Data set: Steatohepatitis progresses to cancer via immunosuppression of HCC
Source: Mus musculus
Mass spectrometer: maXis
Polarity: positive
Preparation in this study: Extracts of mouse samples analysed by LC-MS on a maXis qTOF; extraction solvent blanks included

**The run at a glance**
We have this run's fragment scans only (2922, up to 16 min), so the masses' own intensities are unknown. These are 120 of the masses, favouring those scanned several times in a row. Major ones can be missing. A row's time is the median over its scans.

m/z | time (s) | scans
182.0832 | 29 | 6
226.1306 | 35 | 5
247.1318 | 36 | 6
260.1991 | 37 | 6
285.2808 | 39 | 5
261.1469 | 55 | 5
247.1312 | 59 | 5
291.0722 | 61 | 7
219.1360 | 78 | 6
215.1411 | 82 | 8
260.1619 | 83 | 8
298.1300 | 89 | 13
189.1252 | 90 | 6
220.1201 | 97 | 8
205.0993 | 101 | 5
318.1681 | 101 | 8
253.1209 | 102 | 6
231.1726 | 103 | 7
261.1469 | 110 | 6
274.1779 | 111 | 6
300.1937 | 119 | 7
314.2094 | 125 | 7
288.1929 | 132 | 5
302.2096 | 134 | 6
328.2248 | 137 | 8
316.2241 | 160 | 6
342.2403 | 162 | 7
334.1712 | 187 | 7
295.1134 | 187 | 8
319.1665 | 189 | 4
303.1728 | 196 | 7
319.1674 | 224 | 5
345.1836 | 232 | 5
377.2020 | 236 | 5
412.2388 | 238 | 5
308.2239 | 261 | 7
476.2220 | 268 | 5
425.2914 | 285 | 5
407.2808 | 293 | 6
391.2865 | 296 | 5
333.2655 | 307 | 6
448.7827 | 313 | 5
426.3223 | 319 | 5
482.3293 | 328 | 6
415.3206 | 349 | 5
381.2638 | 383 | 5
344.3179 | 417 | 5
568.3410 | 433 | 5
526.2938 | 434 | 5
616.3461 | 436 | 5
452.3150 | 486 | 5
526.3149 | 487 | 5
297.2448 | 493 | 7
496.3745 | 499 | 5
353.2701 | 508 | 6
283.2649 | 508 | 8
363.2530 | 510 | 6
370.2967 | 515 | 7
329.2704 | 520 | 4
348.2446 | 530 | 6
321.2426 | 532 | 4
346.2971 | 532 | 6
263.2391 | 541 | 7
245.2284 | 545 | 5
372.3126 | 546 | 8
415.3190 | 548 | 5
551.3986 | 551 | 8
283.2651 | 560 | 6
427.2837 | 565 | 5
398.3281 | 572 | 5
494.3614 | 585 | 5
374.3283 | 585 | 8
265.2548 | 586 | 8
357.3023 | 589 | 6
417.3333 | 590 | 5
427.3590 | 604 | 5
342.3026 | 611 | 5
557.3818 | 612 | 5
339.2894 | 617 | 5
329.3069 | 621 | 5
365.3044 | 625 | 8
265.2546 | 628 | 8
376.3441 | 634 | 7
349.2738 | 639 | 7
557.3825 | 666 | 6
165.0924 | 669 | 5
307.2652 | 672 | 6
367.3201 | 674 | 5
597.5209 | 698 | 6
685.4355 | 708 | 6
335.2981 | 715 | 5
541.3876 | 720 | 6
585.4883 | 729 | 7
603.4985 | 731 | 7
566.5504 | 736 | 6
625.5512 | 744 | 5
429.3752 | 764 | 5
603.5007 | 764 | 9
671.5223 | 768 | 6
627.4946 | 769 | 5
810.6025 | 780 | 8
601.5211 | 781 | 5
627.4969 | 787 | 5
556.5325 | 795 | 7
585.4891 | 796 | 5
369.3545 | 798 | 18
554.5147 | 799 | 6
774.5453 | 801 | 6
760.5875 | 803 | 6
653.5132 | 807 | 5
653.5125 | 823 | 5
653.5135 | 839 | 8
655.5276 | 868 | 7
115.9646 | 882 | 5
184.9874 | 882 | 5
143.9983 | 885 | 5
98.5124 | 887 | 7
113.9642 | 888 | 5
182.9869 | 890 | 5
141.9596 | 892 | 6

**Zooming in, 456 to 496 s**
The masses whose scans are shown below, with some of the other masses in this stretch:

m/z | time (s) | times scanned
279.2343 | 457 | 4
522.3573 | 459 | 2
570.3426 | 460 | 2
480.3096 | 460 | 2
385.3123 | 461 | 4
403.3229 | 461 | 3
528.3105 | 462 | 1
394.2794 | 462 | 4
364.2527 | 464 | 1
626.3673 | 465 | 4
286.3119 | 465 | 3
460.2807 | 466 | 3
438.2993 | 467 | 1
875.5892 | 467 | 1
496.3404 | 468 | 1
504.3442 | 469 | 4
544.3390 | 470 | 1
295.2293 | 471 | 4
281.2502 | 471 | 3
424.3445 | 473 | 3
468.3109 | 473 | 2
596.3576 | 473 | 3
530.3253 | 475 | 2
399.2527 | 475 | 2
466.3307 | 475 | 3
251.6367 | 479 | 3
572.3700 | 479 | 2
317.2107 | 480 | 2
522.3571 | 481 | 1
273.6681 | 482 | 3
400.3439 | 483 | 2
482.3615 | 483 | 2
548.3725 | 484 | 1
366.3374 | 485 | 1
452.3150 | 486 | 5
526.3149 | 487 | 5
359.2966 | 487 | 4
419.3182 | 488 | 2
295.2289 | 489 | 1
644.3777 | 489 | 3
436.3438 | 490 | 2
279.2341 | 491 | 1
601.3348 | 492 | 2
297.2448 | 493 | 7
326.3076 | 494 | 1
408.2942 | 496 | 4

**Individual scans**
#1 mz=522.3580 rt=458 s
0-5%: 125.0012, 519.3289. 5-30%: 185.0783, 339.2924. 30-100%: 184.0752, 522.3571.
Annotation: The ion is C26H53NO7P+. Class: Glycerophospholipids.
Peaks: m/z 522.3571 C26H53NO7P+ precursor; m/z 339.2924 C21H39O3+ (loss of C5H14NO4P); m/z 125.0012 C2H6O4P+

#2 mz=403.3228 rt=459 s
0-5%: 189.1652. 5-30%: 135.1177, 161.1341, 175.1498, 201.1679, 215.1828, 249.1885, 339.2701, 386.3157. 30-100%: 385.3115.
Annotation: The ion is C26H43O3+.
Peaks: m/z 385.3115 C26H41O2+ (loss of H2O); m/z 339.2701 C24H35O+; m/z 189.1652 C14H21+; m/z 175.1498 C13H19+; m/z 161.1341 C12H17+; m/z 135.1177 C10H15+

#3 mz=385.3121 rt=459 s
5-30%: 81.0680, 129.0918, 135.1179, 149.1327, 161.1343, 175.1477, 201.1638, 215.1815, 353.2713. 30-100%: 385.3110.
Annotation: The ion is C26H41O2+. Class: Steroids and steroid derivatives.
Peaks: m/z 385.3110 C26H41O2+ precursor; m/z 215.1815 C16H23+ (loss of C10H18O2); m/z 201.1638 C15H21+ (loss of C11H20O2); m/z 175.1477 C13H19+; m/z 161.1343 C12H17+; m/z 149.1327 C11H17+; m/z 135.1179 C10H15+; m/z 129.0918 C7H13O2+

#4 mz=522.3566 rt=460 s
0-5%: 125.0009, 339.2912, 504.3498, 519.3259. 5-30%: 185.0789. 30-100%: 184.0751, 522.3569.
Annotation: The ion is C26H53NO7P+. Class: Glycerophospholipids.
Peaks: m/z 522.3569 C26H53NO7P+ precursor; m/z 339.2912 C21H39O3+ (loss of C5H14NO4P); m/z 125.0009 C2H6O4P+

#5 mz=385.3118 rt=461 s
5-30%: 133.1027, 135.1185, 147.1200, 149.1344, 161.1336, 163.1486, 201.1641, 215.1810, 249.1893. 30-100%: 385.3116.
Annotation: The ion is C26H41O2+. Class: Steroids and steroid derivatives.
Peaks: m/z 385.3116 C26H41O2+ precursor; m/z 215.1810 C16H23+ (loss of C10H18O2); m/z 201.1641 C15H21+ (loss of C11H20O2); m/z 163.1486 C12H19+; m/z 161.1336 C12H17+; m/z 149.1344 C11H17+; m/z 135.1185 C10H15+; m/z 133.1027 C10H13+

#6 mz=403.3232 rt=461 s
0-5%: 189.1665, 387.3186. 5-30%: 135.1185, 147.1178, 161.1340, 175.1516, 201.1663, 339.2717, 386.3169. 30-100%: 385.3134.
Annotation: The ion is C26H43O3+. Class: Steroids and steroid derivatives.
Peaks: m/z 385.3134 C26H41O2+ (loss of H2O); m/z 339.2717 C24H35O+; m/z 201.1663 C15H21+; m/z 161.1340 C12H17+; m/z 147.1178 C11H15+; m/z 135.1185 C10H15+

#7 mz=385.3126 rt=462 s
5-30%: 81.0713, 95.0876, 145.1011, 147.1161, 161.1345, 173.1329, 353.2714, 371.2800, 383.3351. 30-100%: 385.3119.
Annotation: The ion is C26H41O2+.
Peaks: m/z 385.3119 C26H41O2+ precursor; m/z 173.1329 C13H17+; m/z 161.1345 C12H17+; m/z 147.1161 C11H15+; m/z 145.1011 C11H13+; m/z 81.0713 C6H9+

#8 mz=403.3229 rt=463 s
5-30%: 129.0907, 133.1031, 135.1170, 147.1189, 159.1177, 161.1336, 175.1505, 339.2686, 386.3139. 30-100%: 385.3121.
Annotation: The ion is C26H43O3+. Class: Steroids and steroid derivatives.
Peaks: m/z 385.3121 C26H41O2+ (loss of H2O); m/z 339.2686 C24H35O+; m/z 161.1336 C12H17+; m/z 159.1177 C12H15+; m/z 147.1189 C11H15+; m/z 135.1170 C10H15+; m/z 133.1031 C10H13+; m/z 129.0907 C7H13O2+

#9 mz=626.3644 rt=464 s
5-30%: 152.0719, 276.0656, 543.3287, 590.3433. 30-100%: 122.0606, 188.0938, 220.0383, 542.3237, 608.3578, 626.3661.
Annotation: Losses from the precursor: H2O to 608.3578, 2 H2O to 590.3433.

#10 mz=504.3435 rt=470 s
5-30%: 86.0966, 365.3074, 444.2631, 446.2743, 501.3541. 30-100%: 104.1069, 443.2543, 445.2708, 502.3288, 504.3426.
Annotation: Tentatively the lipid LPC O-16:0 (C24H52NO6P, [M+Na]+).
Peaks: m/z 504.3426 C24H52NNaO6P+ precursor; m/z 445.2708 C21H43NaO6P+ (loss of C3H9N); m/z 365.3074 C23H41O3+; m/z 104.1069 C5H14NO+; m/z 86.0966 C5H12N+

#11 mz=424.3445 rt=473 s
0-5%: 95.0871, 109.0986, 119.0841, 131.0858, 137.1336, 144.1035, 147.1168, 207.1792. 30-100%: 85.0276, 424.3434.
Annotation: The ion is C25H46NO4+. Class: Fatty Acyls.
Peaks: m/z 424.3434 C25H46NO4+ precursor; m/z 147.1168 C11H15+; m/z 144.1035 C7H14NO2+; m/z 137.1336 C10H17+; m/z 131.0858 C10H11+; m/z 95.0871 C7H11+; m/z 85.0276 C4H5O2+

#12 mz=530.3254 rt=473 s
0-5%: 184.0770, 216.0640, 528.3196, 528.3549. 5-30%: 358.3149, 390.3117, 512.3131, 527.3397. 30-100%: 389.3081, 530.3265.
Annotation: The ion is C27H49NO7P+.
Peaks: m/z 530.3265 C27H49NO7P+ precursor; m/z 512.3131 C27H47NO6P+ (loss of H2O); m/z 389.3081 C25H41O3+ (loss of C2H8NO4P); m/z 358.3149 C24H40NO+ (loss of C3H9O6P); m/z 216.0640 C5H15NO6P+; m/z 184.0770 C12H10NO+

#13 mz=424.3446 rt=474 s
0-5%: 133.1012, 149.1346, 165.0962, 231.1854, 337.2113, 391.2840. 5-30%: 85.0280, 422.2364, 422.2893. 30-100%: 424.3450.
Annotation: The ion is C25H46NO4+. This scan alone may not settle the call.

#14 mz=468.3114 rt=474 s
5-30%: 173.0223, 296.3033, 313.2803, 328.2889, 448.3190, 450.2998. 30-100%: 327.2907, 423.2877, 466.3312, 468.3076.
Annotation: Lipid: LPE 17:0 (C22H46NO7P, [M+H]+).
Peaks: m/z 468.3076 C22H47NO7P+ precursor; m/z 450.2998 C22H45NO6P+ (loss of H2O); m/z 423.2877 C21H44O6P+ (loss of CH3NO); m/z 327.2907 C20H39O3+ (loss of C2H8NO4P); m/z 173.0223 C3H10O6P+

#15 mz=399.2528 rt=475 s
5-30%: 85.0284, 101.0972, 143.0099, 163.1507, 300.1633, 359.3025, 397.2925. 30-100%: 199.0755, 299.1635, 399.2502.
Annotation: Tentative: Tri(butoxyethyl)phosphate (C18H39O7P, [M+H]+), CCCCOCCOP(=O)(OCCOCCCC)OCCOCCCC, or a close isomer.
Peaks: m/z 399.2502 C18H40O7P+ precursor; m/z 299.1635 C12H28O6P+ (loss of C6H12O); m/z 143.0099 C2H8O5P+; m/z 101.0972 C6H13O+

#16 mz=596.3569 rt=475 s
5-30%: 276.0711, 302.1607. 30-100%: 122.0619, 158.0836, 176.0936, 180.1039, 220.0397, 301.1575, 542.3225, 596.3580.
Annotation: Losses from the precursor: 3 H2O to 542.3225.

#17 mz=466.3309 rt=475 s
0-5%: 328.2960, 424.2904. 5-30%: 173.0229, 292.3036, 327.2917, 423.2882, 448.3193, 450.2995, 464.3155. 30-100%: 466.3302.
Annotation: The ion is C23H49NO6P+. Class: Glycerophospholipids.
Peaks: m/z 466.3302 C23H49NO6P+ precursor; m/z 450.2995 C22H45NO6P+ (loss of CH4); m/z 448.3193 C23H47NO5P+ (loss of H2O); m/z 423.2882 C21H44O6P+ (loss of C2H5N); m/z 327.2917 C20H39O3+ (loss of C3H10NO3P); m/z 292.3036 C20H38N+

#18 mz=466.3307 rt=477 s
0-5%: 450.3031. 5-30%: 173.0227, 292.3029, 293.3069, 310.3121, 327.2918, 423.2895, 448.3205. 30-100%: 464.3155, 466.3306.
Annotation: The ion is C23H49NO6P+.

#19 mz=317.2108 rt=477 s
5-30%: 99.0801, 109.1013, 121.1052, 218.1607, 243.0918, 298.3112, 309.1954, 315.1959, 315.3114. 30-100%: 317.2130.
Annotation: The ion is C20H29O3+. This scan alone may not settle the call.

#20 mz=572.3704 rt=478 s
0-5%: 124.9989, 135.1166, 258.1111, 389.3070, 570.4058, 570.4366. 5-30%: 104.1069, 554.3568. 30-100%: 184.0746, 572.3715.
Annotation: [M+H]+ of LPC 22:4, C30H54NO7P (rule-based lipid annotation).
Peaks: m/z 572.3715 C30H55NO7P+ precursor; m/z 389.3070 C25H41O3+ (loss of C5H14NO4P); m/z 258.1111 C8H21NO6P+; m/z 184.0746 C5H15NO4P+; m/z 104.1069 C5H14NO+

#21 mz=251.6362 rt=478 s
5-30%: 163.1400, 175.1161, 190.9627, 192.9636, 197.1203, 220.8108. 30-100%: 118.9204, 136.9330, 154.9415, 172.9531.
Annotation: Reads as inorganic or metal-containing ion.

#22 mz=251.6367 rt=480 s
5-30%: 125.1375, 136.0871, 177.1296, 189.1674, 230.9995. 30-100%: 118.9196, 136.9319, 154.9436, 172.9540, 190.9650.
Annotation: Reads as inorganic or metal-containing ion.

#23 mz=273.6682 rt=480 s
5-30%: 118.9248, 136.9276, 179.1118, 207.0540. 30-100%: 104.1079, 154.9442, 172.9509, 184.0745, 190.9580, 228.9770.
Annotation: Reads as inorganic or metal-containing ion. This scan alone may not settle the call.

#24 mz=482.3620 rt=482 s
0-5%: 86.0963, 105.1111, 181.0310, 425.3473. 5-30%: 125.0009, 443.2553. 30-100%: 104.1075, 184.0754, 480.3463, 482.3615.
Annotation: Likely the lipid LPC O-16:0 (C24H52NO6P, [M+H]+).

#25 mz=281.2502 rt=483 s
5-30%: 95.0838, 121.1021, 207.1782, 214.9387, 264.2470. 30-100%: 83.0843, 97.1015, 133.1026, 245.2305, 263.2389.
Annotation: Tentative composition C18H33O2+.

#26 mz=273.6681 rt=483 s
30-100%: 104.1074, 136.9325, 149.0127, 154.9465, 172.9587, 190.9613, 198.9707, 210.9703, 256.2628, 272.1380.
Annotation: Reads as inorganic or metal-containing ion. This scan alone may not settle the call.

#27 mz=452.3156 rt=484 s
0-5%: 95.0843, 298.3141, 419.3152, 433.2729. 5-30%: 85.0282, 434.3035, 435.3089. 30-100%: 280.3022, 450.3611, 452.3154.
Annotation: Tentative composition C22H47NO6P+. This scan alone may not settle the call.

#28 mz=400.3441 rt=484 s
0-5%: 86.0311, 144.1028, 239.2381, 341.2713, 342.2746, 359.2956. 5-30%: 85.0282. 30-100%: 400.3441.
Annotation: [M+H]+ of CAR 16:0, C23H45NO4 (rule-based lipid annotation).
Peaks: m/z 400.3441 C23H46NO4+ precursor; m/z 341.2713 C20H37O4+ (loss of C3H9N); m/z 144.1028 C7H14NO2+; m/z 85.0282 C4H5O2+

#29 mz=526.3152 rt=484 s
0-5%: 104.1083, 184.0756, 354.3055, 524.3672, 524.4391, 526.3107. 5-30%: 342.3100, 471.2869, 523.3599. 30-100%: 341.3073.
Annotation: The ion is C24H49NO9P+. Class: Glycerophospholipids.
Peaks: m/z 526.3107 C24H49NO9P+ precursor; m/z 341.3073 C21H41O3+ (loss of C3H8NO6P); m/z 104.1083 C5H14NO+

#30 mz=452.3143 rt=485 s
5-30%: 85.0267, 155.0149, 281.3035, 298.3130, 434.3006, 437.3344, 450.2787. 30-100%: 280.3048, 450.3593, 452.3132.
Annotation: Tentative composition C22H47NO6P+. This scan alone may not settle the call.

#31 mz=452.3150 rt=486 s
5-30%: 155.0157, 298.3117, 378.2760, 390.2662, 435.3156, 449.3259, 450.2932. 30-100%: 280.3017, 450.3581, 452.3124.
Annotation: Tentatively the lipid LPE O-17:1 (C22H46NO6P, [M+H]+). This scan alone may not settle the call.
Peaks: m/z 452.3124 C22H47NO6P+ precursor; m/z 378.2760 C19H41NO4P+ (loss of C3H6O2); m/z 298.3117 C19H40NO+ (loss of C3H7O5P); m/z 280.3017 C19H38N+ (loss of C3H9O6P)

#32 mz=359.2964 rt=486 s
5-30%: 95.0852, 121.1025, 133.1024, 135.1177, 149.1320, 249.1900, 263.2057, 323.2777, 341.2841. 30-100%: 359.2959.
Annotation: The ion is C24H39O2+. Class: Steroids and steroid derivatives.
Peaks: m/z 359.2959 C24H39O2+ precursor; m/z 341.2841 C24H37O+ (loss of H2O); m/z 149.1320 C11H17+; m/z 135.1177 C10H15+; m/z 133.1024 C10H13+; m/z 121.1025 C9H13+; m/z 95.0852 C7H11+

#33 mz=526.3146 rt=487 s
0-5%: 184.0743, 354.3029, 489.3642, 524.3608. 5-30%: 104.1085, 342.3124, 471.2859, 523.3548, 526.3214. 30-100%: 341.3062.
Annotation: The ion is C24H49NO9P+. Class: Glycerophospholipids.
Peaks: m/z 526.3214 C24H49NO9P+ precursor; m/z 341.3062 C21H41O3+ (loss of C3H8NO6P); m/z 184.0743 C5H15NO4P+; m/z 104.1085 C5H14NO+

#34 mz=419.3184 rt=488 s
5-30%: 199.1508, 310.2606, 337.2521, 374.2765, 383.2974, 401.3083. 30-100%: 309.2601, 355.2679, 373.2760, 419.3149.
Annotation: Ion C26H43O4+, likely [M+H]+ of C26H42O4; structure open.
Candidates for C26H42O4 [M+H]+, with the chance of each: CCOC(=O)CCC(C)C1CCC2C3CCC4CC(O)CCC4(C)C3CC(=O)C12C (in silico): 0.10; other: 0.90
Peaks: m/z 419.3149 C26H43O4+ precursor; m/z 401.3083 C26H41O3+ (loss of H2O); m/z 383.2974 C26H39O2+ (loss of 2 H2O); m/z 373.2760 C24H37O3+ (loss of C2H6O); m/z 337.2521 C24H33O+; m/z 309.2601 C23H33+

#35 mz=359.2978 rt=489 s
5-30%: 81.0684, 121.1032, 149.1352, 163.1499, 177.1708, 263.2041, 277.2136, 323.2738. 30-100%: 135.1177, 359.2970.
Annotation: Tentative composition C24H39O2+.

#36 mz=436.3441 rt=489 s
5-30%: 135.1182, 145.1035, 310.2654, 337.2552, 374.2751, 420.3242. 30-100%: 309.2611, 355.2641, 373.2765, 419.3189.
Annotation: Comes out with scan 34, and together they fit one molecule, C26H42O4, as [M+H]+ there and [M+NH4]+ here. That would make the ion C26H46NO4+.
Peaks: m/z 419.3189 C26H43O4+ (loss of NH3); m/z 373.2765 C24H37O3+; m/z 355.2641 C24H35O2+; m/z 337.2552 C24H33O+; m/z 309.2611 C23H33+; m/z 135.1182 C10H15+

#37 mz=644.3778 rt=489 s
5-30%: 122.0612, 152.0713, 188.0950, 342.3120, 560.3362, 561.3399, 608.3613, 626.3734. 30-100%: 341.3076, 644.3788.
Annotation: Ion C29H59NO12P+, likely [M+H]+ of C29H58NO12P; structure open.
Candidates for C29H58NO12P [M+H]+, with the chance of each: CCCCCCCCCCCCCCCCCC(=O)OCC(O)COP(=O)(O)OCCNCC1(O)OCC(O)C(O)C1O: 0.32; CCCCCCCCCCCCCCCCCC(=O)OC(CO)COP(=O)(O)OCCNCC1(O)OCC(O)C(O)C1O: 0.17; other: 0.51
Peaks: m/z 644.3788 C29H59NO12P+ precursor; m/z 626.3734 C29H57NO11P+ (loss of H2O); m/z 608.3613 C29H55NO10P+ (loss of 2 H2O); m/z 560.3362 C28H51NO8P+; m/z 341.3076 C21H41O3+; m/z 152.0713 C8H10NO2+; m/z 122.0612 C7H8NO+

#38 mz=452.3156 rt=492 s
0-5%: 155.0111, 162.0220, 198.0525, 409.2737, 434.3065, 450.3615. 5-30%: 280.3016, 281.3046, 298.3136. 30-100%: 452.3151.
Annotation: Ion C22H47NO6P+, likely [M+H]+ of C22H46NO6P; structure open.
Peaks: m/z 452.3151 C22H47NO6P+ precursor; m/z 434.3065 C22H45NO5P+ (loss of H2O); m/z 409.2737 C20H42O6P+ (loss of C2H5N); m/z 298.3136 C19H40NO+ (loss of C3H7O5P); m/z 280.3016 C19H38N+ (loss of C3H9O6P); m/z 198.0525 C5H13NO5P+; m/z 155.0111 C3H8O5P+

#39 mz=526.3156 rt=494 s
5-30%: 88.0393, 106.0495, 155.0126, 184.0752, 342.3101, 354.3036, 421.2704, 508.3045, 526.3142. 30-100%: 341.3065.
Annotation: Likely the lipid LPS 18:0 (C24H48NO9P, [M+H]+).
Peaks: m/z 526.3142 C24H49NO9P+ precursor; m/z 508.3045 C24H47NO8P+ (loss of H2O); m/z 421.2704 C21H42O6P+ (loss of C3H7NO3); m/z 354.3036 C21H40NO3+ (loss of C3H9O6P); m/z 341.3065 C21H41O3+ (loss of C3H8NO6P); m/z 106.0495 C3H8NO3+; m/z 88.0393 C3H6NO2+

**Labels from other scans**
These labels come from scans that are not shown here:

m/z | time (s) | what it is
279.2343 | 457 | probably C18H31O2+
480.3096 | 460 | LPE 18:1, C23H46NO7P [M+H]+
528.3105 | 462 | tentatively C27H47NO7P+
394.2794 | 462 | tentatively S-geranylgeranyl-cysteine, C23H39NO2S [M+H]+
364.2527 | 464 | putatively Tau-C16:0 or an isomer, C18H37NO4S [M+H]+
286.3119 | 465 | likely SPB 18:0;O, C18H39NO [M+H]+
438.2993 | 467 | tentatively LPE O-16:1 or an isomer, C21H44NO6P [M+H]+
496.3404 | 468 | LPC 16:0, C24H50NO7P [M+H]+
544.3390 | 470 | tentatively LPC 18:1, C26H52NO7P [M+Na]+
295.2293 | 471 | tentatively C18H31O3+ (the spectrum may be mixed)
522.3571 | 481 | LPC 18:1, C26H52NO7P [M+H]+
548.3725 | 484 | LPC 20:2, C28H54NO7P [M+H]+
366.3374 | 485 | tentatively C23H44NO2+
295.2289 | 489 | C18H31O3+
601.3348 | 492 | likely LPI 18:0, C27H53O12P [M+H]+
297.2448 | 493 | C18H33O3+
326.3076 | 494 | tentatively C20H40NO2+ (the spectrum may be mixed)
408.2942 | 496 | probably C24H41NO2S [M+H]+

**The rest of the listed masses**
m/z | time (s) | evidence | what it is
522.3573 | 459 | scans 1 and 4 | C26H53NO7P+
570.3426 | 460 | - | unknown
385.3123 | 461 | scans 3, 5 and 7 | C26H41O2+
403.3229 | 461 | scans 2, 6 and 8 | C26H43O3+
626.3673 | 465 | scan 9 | unknown
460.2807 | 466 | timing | probably [M+Na]+ of the molecule that gives 438.2993 (tentatively LPE O-16:1 or an isomer)
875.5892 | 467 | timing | probably [2M+H]+ of the molecule that gives 438.2993 (tentatively LPE O-16:1 or an isomer)
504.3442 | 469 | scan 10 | tentatively LPC O-16:0, C24H52NO6P [M+Na]+
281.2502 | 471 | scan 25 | tentatively C18H33O2+
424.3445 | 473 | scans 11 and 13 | C25H46NO4+
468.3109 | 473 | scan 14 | LPE 17:0, C22H46NO7P [M+H]+
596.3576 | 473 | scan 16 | unknown
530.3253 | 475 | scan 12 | C27H49NO7P+
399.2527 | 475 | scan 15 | tentatively Tri(butoxyethyl)phosphate or an isomer, C18H39O7P [M+H]+, usually a lab contaminant
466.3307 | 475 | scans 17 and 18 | C23H49NO6P+
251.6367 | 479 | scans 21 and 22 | probably an inorganic or metal-containing ion
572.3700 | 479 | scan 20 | LPC 22:4, C30H54NO7P [M+H]+
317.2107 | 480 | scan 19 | probably C20H29O3+
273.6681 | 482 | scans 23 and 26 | probably an inorganic or metal-containing ion
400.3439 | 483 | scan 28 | CAR 16:0, C23H45NO4 [M+H]+
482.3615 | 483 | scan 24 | likely LPC O-16:0, C24H52NO6P [M+H]+
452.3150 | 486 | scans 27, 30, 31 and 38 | tentatively LPE O-17:1, C22H46NO6P [M+H]+
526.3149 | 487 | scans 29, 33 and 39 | likely LPS 18:0, C24H48NO9P [M+H]+
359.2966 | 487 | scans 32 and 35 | C24H39O2+
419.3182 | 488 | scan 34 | probably C26H42O4 [M+H]+
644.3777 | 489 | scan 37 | probably C29H58NO12P [M+H]+
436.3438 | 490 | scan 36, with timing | probably [M+NH4]+ of the molecule that gives 419.3182 (C26H42O4)
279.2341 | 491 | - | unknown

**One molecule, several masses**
- At 467 s, 3 masses probably come from one molecule, tentatively LPE O-16:1 or an isomer (C21H44NO6P): 438.2993 [M+H]+, 460.2807 [M+Na]+ and 875.5892 [2M+H]+.
- At 488 s, 2 masses probably come from one molecule, C26H42O4: 419.3182 [M+H]+ and 436.3438 [M+NH4]+.